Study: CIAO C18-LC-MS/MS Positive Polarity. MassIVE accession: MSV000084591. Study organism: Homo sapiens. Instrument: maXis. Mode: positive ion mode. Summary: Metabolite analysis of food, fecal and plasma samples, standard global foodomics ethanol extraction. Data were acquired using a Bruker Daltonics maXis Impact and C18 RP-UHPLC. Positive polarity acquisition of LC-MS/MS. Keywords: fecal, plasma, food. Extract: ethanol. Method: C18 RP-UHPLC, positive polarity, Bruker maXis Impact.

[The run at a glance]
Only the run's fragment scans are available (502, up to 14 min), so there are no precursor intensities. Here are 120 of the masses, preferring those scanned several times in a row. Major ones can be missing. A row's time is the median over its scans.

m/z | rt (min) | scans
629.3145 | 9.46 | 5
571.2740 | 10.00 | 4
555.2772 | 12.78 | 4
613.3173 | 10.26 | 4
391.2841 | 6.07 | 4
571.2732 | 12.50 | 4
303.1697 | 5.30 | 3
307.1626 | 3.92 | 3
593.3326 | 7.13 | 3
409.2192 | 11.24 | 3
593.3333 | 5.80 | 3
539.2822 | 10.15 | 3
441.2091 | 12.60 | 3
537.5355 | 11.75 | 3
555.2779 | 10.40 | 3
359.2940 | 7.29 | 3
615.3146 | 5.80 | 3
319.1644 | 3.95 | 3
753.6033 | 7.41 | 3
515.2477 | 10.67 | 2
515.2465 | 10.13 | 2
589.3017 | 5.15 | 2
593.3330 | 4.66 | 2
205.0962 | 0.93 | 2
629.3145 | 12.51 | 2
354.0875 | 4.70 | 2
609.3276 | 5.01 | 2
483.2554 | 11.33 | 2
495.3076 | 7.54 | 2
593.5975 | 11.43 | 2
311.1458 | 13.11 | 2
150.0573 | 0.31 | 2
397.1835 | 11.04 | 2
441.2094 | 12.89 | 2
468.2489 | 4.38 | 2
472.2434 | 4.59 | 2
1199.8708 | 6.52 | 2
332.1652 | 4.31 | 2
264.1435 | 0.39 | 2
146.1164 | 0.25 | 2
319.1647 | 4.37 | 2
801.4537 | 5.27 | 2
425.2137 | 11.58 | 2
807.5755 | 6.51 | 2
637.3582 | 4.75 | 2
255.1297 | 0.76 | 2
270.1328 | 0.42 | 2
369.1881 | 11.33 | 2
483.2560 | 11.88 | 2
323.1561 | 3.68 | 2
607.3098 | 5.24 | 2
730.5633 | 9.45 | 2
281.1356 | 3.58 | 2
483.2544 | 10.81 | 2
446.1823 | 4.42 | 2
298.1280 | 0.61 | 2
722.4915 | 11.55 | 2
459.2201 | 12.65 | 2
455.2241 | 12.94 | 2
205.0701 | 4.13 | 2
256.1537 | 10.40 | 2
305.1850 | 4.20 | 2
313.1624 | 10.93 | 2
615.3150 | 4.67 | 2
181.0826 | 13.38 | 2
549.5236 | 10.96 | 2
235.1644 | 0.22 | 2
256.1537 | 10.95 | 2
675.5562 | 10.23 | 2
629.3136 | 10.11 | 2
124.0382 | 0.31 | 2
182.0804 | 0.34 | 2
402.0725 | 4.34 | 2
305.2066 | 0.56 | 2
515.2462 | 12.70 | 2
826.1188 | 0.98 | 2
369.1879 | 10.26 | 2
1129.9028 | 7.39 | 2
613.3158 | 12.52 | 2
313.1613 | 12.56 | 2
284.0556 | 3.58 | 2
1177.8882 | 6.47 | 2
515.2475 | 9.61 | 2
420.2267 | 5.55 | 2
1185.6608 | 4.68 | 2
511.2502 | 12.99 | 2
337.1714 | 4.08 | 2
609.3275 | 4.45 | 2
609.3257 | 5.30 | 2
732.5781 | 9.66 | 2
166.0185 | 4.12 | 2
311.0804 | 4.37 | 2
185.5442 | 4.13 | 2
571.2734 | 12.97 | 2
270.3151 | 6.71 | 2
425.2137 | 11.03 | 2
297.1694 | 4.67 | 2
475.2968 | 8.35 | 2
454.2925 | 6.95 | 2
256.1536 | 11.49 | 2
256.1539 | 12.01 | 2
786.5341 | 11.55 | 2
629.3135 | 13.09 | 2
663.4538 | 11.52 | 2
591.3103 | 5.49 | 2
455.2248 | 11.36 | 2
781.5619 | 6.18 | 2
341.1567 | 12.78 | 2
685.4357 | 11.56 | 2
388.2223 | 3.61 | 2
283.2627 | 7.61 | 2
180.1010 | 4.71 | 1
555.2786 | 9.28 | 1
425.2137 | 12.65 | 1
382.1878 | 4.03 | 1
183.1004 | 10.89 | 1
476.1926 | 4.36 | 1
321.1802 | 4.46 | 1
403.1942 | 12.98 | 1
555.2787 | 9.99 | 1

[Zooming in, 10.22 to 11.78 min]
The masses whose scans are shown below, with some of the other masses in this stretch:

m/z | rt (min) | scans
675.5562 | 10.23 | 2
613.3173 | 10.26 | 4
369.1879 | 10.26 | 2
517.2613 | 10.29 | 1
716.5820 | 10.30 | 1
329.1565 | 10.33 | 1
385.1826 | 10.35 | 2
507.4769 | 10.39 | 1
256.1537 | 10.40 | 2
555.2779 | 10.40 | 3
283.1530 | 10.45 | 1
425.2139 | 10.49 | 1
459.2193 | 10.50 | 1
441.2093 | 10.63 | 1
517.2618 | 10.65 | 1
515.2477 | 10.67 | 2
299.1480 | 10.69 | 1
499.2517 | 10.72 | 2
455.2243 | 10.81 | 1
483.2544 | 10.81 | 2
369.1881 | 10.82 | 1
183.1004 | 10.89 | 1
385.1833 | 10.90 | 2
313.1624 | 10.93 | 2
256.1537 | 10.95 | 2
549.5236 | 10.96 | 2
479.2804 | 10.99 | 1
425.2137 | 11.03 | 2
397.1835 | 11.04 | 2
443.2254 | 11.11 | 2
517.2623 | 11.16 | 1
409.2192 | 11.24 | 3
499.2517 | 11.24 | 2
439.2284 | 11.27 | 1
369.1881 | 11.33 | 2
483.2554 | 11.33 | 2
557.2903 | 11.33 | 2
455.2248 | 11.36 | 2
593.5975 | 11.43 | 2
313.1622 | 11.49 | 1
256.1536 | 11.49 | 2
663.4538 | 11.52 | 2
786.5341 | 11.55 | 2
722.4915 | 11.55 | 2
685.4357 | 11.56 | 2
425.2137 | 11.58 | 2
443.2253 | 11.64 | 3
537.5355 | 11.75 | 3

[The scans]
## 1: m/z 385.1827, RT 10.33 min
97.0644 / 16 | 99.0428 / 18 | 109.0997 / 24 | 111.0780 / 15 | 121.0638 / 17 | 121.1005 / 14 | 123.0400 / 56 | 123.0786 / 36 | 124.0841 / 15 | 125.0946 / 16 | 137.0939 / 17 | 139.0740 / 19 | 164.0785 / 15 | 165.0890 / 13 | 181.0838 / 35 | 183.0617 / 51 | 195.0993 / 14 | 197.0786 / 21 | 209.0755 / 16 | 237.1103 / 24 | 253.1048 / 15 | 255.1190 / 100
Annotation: Tentative composition C17H30NaO8+. This scan alone may not settle the call. (p = 0.71).
Peak assignments: 183.0617: C7H12NaO4+ | 165.0890: C10H13O2+ | 139.0740: C8H11O2+ | 125.0946: C8H13O+ | 121.1005: C9H13+ | 121.0638: C8H9O+ | 111.0780: C5H12NaO+ | 109.0997: C8H13+ | 99.0428: C5H7O2+ | 97.0644: C6H9O+

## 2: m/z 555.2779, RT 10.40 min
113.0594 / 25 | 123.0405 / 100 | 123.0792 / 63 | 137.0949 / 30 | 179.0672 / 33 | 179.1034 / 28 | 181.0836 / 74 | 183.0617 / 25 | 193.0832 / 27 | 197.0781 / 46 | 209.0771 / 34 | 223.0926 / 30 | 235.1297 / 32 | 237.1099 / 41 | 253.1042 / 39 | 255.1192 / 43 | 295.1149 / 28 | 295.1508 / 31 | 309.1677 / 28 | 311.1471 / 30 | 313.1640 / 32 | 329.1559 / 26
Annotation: Small ions: 137.0949 C9H13O+, 113.0594 C6H9O2+. No formula scored well. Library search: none.

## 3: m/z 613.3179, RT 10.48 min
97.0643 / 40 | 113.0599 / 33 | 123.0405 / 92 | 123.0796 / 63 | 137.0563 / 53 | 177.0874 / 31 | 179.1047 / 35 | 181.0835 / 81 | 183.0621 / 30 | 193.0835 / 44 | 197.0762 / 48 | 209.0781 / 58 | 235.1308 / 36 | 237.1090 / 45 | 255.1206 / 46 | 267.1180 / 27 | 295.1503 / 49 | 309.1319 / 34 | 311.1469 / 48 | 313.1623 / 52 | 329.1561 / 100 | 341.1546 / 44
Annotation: Small ions: 97.0643 C6H9O+. No formula scored well. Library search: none.

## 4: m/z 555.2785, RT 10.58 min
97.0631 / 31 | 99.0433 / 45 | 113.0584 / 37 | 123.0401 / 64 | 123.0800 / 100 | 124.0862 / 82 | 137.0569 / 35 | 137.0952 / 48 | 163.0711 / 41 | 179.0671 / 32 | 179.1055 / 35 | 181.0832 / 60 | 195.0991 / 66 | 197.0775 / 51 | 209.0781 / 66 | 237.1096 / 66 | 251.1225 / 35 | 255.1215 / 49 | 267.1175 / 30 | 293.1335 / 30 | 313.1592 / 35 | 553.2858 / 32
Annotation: Small ions: 137.0952 C9H13O+, 124.0862 C6H10N3+, 99.0433 C5H7O2+. No formula scored well. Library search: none.

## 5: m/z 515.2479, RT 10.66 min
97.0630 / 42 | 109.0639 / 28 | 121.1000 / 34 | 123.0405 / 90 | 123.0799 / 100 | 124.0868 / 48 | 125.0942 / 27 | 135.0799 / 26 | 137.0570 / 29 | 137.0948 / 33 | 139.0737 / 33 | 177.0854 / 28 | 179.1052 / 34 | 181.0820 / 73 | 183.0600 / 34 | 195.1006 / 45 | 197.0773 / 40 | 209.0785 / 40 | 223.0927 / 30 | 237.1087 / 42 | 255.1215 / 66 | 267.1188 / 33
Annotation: Small ions: 137.0948 C9H13O+, 135.0799 C9H11O+, 121.1000 C9H13+, 109.0639 C7H9O+. No formula scored well. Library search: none.

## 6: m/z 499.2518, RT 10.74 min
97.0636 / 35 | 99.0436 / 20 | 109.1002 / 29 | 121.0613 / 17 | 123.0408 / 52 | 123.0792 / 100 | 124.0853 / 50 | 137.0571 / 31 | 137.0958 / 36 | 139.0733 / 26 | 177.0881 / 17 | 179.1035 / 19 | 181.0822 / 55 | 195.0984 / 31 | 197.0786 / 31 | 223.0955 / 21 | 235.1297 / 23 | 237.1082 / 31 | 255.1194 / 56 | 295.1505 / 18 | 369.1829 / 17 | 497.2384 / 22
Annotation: Tentative composition C23H40NaO10+. (p = 0.56).
Peak assignments: 295.1505: C14H24NaO5+ | 235.1297: C12H20NaO3+ | 223.0955: C12H15O4+ | 179.1035: C9H16NaO2+ | 177.0881: C9H14NaO2+ | 139.0733: C8H11O2+ | 137.0958: C9H13O+ | 137.0571: C6H10NaO2+ | 121.0613: C6H10NaO+ | 109.1002: C8H13+ | 99.0436: C5H7O2+ | 97.0636: C6H9O+

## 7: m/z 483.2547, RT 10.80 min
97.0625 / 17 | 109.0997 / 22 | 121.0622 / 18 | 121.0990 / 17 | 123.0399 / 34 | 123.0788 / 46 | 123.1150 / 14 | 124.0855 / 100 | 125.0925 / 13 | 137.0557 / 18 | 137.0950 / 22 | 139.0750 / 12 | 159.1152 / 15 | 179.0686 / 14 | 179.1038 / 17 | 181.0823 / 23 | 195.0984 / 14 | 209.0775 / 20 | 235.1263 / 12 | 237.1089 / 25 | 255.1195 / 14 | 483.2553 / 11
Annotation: Small ions: 159.1152 C12H15+, 137.0950 C9H13O+, 124.0855 C6H10N3+, 109.0997 C8H13+. No formula scored well. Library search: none.

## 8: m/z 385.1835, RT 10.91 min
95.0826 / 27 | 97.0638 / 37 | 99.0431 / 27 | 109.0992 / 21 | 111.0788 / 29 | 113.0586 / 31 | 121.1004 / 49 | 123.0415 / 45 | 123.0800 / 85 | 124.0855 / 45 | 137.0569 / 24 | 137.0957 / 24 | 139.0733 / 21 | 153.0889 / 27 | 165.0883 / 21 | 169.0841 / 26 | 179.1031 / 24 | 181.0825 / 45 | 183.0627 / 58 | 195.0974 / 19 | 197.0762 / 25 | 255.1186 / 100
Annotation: Small ions: 137.0957 C9H13O+, 124.0855 C6H10N3+, 121.1004 C9H13+, 113.0586 C6H9O2+, 99.0431 C5H7O2+, 97.0638 C6H9O+. No formula scored well. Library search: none.

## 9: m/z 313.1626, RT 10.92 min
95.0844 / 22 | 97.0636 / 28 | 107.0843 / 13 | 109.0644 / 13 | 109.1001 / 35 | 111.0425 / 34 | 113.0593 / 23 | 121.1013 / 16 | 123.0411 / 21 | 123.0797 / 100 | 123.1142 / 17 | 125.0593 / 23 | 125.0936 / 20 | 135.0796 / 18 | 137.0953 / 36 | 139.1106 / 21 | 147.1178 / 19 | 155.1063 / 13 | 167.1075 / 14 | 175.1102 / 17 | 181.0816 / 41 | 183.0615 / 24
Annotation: Tentative composition C16H25O6+. This spectrum alone may not be enough to confirm it. (p = 0.60).
Peak assignments: 175.1102: C12H15O+ | 155.1063: C9H15O2+ | 139.1106: C9H15O+ | 137.0953: C9H13O+ | 135.0796: C9H11O+ | 125.0593: C7H9O2+ | 113.0593: C6H9O2+ | 111.0425: C6H7O2+ | 109.1001: C8H13+ | 109.0644: C7H9O+ | 107.0843: C8H11+ | 97.0636: C6H9O+ | 95.0844: C7H11+

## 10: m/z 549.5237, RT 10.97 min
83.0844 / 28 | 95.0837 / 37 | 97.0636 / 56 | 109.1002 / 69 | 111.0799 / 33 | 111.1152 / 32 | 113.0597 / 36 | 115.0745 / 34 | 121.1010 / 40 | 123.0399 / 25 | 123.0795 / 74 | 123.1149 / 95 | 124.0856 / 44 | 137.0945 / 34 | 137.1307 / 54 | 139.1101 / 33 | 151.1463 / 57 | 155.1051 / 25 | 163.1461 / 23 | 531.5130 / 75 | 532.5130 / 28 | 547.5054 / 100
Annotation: Small ions: 155.1051 C9H15O2+, 124.0856 C6H10N3+, 115.0745 C6H11O2+, 111.0799 C7H11O+, 109.1002 C8H13+, 83.0844 C6H11+. No formula scored well. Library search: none.

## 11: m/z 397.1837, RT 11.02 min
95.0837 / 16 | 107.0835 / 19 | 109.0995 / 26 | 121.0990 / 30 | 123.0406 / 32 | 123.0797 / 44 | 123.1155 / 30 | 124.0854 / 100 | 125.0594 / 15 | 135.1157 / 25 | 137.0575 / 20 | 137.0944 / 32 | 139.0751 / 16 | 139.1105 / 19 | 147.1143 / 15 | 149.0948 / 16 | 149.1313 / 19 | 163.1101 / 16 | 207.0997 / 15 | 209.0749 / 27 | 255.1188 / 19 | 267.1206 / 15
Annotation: Small ions: 149.1313 C11H17+, 149.0948 C10H13O+, 139.1105 C9H15O+, 135.1157 C10H15+, 125.0594 C7H9O2+, 124.0854 C6H10N3+, 123.1155 C9H15+. No formula scored well. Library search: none.

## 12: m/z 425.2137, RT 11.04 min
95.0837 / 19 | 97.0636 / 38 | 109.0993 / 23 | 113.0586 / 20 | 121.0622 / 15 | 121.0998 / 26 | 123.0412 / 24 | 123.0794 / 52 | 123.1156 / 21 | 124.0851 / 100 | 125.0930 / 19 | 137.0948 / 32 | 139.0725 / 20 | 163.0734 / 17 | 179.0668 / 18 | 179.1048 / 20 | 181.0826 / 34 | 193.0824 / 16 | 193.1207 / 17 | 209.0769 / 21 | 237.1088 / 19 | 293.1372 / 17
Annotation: C20H34NaO8+; most likely C20H34O8 as [M+Na]+. No structure assigned. This scan alone may not settle the call. (p = 0.84).
Peak assignments: 193.1207: C12H17O2+ | 193.0824: C9H14NaO3+ | 179.1048: C11H15O2+ | 179.0668: C8H12NaO3+ | 163.0734: C10H11O2+ | 139.0725: C6H12NaO2+ | 137.0948: C9H13O+ | 125.0930: C6H14NaO+ | 123.1156: C9H15+ | 121.0998: C9H13+ | 121.0622: C6H10NaO+ | 113.0586: C6H9O2+ | 97.0636: C6H9O+

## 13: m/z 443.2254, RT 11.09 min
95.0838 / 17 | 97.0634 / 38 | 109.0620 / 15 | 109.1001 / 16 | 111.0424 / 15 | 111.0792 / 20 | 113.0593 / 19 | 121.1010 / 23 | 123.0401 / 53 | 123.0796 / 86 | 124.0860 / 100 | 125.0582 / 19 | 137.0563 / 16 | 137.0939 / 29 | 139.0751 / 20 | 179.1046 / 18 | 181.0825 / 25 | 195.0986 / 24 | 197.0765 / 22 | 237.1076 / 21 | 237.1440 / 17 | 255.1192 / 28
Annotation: Tentative composition C20H36NaO9+. This scan alone may not settle the call. (p = 0.71).
Peak assignments: 237.1440: C12H22NaO3+ | 179.1046: C11H15O2+ | 139.0751: C8H11O2+ | 137.0563: C6H10NaO2+ | 125.0582: C7H9O2+ | 121.1010: C9H13+ | 113.0593: C6H9O2+ | 111.0792: C7H11O+ | 111.0424: C6H7O2+ | 109.1001: C8H13+ | 109.0620: C5H10NaO+ | 97.0634: C6H9O+

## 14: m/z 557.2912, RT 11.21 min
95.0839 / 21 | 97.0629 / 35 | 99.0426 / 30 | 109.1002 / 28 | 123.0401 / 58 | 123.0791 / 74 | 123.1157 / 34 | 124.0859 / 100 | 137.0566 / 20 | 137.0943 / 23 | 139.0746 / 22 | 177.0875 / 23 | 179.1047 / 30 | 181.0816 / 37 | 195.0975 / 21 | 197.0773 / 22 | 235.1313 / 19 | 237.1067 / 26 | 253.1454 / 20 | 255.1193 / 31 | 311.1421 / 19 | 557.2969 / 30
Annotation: Small ions: 139.0746 C8H11O2+, 124.0859 C6H10N3+, 123.1157 C9H15+, 109.1002 C8H13+. No formula scored well. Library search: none.

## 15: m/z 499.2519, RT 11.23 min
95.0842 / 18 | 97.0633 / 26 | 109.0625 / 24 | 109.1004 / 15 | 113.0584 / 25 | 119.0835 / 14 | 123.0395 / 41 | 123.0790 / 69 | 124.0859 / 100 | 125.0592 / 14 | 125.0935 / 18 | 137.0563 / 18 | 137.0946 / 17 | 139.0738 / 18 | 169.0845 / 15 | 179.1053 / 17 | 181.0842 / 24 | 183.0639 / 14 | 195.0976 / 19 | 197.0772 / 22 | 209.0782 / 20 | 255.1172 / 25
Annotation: Tentative composition C23H40NaO10+. (p = 0.56).
Peak assignments: 183.0639: C9H11O4+ | 179.1053: C11H15O2+ | 169.0845: C9H13O3+ | 139.0738: C8H11O2+ | 137.0946: C9H13O+ | 137.0563: C6H10NaO2+ | 125.0935: C6H14NaO+ | 125.0592: C7H9O2+ | 113.0584: C6H9O2+ | 109.1004: C8H13+ | 109.0625: C5H10NaO+ | 97.0633: C6H9O+ | 95.0842: C7H11+

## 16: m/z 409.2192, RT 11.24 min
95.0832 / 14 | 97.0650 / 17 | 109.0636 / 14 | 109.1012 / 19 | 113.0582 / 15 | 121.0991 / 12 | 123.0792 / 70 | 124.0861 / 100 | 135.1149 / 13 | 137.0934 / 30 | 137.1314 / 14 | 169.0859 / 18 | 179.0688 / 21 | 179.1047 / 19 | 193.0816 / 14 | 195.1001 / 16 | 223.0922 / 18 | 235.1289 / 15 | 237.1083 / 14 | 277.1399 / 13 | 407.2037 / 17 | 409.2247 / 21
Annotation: Small ions: 137.1314 C10H17+, 124.0861 C6H10N3+, 109.0636 C7H9O+. No formula scored well. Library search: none.

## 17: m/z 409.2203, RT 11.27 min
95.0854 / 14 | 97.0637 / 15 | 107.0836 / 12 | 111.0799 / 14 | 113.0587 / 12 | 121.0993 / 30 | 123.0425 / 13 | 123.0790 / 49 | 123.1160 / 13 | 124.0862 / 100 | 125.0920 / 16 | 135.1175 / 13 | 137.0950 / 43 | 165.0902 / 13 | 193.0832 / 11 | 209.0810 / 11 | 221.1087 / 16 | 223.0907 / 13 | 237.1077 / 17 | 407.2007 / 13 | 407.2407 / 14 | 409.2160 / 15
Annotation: Small ions: 165.0902 C10H13O2+, 137.0950 C9H13O+, 124.0862 C6H10N3+, 123.1160 C9H15+, 113.0587 C6H9O2+, 111.0799 C7H11O+, 97.0637 C6H9O+, 95.0854 C7H11+. No formula scored well. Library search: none.

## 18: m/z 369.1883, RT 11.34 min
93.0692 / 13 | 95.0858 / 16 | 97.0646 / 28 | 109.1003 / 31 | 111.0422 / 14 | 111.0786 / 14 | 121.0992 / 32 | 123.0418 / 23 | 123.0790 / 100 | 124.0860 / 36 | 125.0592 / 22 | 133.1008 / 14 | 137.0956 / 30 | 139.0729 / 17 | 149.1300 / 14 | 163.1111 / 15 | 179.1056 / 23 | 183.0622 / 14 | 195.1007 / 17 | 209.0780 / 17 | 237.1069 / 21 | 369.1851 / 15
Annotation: Tentative composition C17H30NaO7+. This ion alone may not settle the call. (p = 0.57).
Peak assignments: 369.1851: C17H30NaO7+ precursor | 183.0622: C7H12NaO4+ | 179.1056: C11H15O2+ | 163.1111: C11H15O+ | 139.0729: C6H12NaO2+ | 137.0956: C9H13O+ | 133.1008: C10H13+ | 125.0592: C7H9O2+ | 109.1003: C8H13+ | 97.0646: C6H9O+ | 93.0692: C7H9+

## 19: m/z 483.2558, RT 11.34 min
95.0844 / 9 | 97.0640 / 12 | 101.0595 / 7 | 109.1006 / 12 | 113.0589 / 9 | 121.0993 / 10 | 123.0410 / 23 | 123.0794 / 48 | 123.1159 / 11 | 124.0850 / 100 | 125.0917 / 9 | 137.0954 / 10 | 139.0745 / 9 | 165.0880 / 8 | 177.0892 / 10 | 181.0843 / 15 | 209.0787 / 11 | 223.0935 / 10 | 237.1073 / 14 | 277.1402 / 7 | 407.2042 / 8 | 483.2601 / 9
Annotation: Small ions: 139.0745 C8H11O2+, 137.0954 C9H13O+, 123.1159 C9H15+, 113.0589 C6H9O2+, 109.1006 C8H13+, 101.0595 C5H9O2+, 97.0640 C6H9O+, 95.0844 C7H11+. Candidate ion formulas, none certain: C23H40NaO9+, score 0.23. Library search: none.

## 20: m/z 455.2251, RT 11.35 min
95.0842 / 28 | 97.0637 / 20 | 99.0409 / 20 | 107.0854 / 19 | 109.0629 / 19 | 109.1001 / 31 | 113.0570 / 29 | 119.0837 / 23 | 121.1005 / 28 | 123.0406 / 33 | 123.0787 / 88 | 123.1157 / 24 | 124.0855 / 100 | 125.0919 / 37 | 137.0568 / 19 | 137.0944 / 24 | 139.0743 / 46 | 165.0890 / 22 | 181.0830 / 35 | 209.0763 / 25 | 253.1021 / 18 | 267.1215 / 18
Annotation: Small ions: 124.0855 C6H10N3+, 123.1157 C9H15+, 121.1005 C9H13+, 109.1001 C8H13+, 97.0637 C6H9O+, 95.0842 C7H11+. No formula scored well. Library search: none.

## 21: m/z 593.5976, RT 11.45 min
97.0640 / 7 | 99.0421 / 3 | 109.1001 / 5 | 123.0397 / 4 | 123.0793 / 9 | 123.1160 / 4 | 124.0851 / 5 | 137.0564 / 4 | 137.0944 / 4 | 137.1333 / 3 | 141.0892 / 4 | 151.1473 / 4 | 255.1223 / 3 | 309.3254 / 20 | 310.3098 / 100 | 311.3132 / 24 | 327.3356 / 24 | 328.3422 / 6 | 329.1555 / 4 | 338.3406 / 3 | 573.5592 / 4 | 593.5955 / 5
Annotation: Ion formula C38H77N2O2+; adduct and structure open.

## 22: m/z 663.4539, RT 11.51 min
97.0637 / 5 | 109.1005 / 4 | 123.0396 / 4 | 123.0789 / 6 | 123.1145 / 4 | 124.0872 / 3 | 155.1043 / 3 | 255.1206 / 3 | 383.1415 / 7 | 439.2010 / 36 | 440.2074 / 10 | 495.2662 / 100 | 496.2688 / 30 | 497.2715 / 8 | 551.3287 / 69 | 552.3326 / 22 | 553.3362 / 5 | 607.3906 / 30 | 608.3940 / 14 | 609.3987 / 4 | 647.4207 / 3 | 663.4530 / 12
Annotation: Ion formula C42H64O4P+; adduct and structure open.

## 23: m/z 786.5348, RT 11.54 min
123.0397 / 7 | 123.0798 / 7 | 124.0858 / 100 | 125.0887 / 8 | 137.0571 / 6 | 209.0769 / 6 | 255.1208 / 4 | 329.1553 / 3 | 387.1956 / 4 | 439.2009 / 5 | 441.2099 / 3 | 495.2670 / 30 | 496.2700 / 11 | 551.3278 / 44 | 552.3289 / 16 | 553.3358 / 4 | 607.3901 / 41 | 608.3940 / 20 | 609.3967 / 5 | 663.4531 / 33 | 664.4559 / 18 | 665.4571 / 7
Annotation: Small ions: 124.0858 C6H10N3+. No formula scored well. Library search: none.

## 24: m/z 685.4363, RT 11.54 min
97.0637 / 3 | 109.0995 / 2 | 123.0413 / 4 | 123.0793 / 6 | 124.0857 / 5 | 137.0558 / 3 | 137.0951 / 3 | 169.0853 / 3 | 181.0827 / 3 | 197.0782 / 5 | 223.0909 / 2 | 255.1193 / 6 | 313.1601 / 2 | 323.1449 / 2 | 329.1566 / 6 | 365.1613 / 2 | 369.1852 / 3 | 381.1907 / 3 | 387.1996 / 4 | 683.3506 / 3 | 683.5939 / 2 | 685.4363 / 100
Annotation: Small ions: 169.0853 C9H13O3+, 137.0951 C9H13O+, 124.0857 C6H10N3+. No formula scored well. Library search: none.

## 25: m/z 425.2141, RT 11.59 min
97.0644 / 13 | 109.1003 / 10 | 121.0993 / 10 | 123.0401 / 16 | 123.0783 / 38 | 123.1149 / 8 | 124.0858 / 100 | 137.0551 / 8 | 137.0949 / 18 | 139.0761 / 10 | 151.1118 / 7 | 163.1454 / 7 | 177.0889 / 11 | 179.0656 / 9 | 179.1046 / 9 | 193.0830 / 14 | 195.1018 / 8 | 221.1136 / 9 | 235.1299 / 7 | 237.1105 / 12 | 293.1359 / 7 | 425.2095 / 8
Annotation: C20H34NaO8+; most likely C20H34O8 as [M+Na]+. No structure assigned. This scan alone may not settle the call. (p = 0.86).
Peak assignments: 221.1136: C11H18NaO3+ | 193.0830: C9H14NaO3+ | 179.1046: C11H15O2+ | 179.0656: C8H12NaO3+ | 177.0889: C11H13O2+ | 137.0949: C9H13O+ | 121.0993: C9H13+ | 109.1003: C8H13+ | 97.0644: C6H9O+

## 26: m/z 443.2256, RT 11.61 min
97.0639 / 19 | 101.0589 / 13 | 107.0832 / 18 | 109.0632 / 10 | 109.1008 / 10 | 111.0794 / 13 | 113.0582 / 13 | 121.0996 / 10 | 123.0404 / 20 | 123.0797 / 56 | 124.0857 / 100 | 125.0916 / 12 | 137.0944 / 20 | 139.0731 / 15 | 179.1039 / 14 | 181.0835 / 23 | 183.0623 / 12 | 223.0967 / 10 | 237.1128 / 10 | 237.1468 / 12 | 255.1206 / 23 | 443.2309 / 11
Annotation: Small ions: 124.0857 C6H10N3+, 111.0794 C7H11O+, 109.1008 C8H13+, 101.0589 C5H9O2+, 97.0639 C6H9O+. No formula scored well. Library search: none.

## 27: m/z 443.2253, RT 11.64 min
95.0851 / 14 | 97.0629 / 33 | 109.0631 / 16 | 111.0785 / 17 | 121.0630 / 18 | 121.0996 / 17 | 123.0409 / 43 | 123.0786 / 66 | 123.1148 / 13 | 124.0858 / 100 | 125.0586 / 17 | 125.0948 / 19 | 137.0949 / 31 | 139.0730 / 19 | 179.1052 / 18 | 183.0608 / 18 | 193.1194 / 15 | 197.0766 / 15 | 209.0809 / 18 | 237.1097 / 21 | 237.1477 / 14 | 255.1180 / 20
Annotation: Small ions: 137.0949 C9H13O+, 125.0948 C8H13O+, 125.0586 C7H9O2+, 124.0858 C6H10N3+, 121.0996 C9H13+, 95.0851 C7H11+. No formula scored well. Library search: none.

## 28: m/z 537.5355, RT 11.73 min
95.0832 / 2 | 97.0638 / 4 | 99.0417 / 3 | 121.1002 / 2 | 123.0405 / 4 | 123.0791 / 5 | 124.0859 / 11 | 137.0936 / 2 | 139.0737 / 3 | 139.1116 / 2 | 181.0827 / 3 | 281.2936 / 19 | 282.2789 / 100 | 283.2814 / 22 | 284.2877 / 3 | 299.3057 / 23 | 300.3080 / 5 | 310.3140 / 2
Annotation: Tentative composition C34H69N2O2+. This scan alone may not settle the call.

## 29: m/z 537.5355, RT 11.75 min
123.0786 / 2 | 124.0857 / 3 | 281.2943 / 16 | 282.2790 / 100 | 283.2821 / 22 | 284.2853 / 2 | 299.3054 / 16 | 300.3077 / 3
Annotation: Tentative composition C34H69N2O2+. This scan alone may not settle the call.

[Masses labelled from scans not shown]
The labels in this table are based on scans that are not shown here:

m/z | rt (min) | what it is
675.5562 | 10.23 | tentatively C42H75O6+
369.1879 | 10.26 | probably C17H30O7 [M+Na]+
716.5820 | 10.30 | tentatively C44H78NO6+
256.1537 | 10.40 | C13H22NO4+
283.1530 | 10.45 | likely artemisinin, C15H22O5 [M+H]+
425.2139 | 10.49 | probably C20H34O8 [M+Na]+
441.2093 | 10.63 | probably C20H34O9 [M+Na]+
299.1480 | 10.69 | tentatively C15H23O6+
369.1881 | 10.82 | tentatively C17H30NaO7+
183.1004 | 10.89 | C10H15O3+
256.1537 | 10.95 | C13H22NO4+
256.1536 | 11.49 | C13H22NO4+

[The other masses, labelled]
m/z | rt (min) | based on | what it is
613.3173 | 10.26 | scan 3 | unknown
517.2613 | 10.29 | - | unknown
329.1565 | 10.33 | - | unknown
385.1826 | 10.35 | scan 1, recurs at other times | tentatively C17H30NaO8+ (perhaps background, or a peak's tail)
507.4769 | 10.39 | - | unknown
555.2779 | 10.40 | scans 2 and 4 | unknown
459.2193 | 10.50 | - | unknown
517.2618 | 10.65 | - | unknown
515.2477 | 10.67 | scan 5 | unknown
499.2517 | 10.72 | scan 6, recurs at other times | tentatively C23H40NaO10+ (perhaps background, or a peak's tail)
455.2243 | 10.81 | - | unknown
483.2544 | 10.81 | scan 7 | unknown
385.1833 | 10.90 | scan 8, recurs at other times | unknown (perhaps background, or a peak's tail)
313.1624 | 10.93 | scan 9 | tentatively C16H25O6+
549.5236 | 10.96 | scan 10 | unknown
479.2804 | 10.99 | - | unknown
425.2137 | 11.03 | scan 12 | probably C20H34O8 [M+Na]+
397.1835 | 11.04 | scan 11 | unknown
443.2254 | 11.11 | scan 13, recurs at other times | tentatively C20H36NaO9+ (perhaps background, or a peak's tail)
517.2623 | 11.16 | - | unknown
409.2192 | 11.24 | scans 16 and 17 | unknown
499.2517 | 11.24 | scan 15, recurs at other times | tentatively C23H40NaO10+ (perhaps background, or a peak's tail)
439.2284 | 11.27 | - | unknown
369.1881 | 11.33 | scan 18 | tentatively C17H30NaO7+
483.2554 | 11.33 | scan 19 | unknown
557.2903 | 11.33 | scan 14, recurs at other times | unknown (perhaps background, or a peak's tail)
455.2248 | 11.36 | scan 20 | unknown
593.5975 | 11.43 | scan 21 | probably C38H77N2O2+
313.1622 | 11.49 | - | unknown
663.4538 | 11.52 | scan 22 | probably C42H64O4P+
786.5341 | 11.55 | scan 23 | unknown
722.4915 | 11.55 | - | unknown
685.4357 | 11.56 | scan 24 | unknown
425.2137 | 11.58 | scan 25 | probably C20H34O8 [M+Na]+
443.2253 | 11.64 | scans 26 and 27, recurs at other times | unknown (perhaps background, or a peak's tail)
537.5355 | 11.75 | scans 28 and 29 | tentatively C34H69N2O2+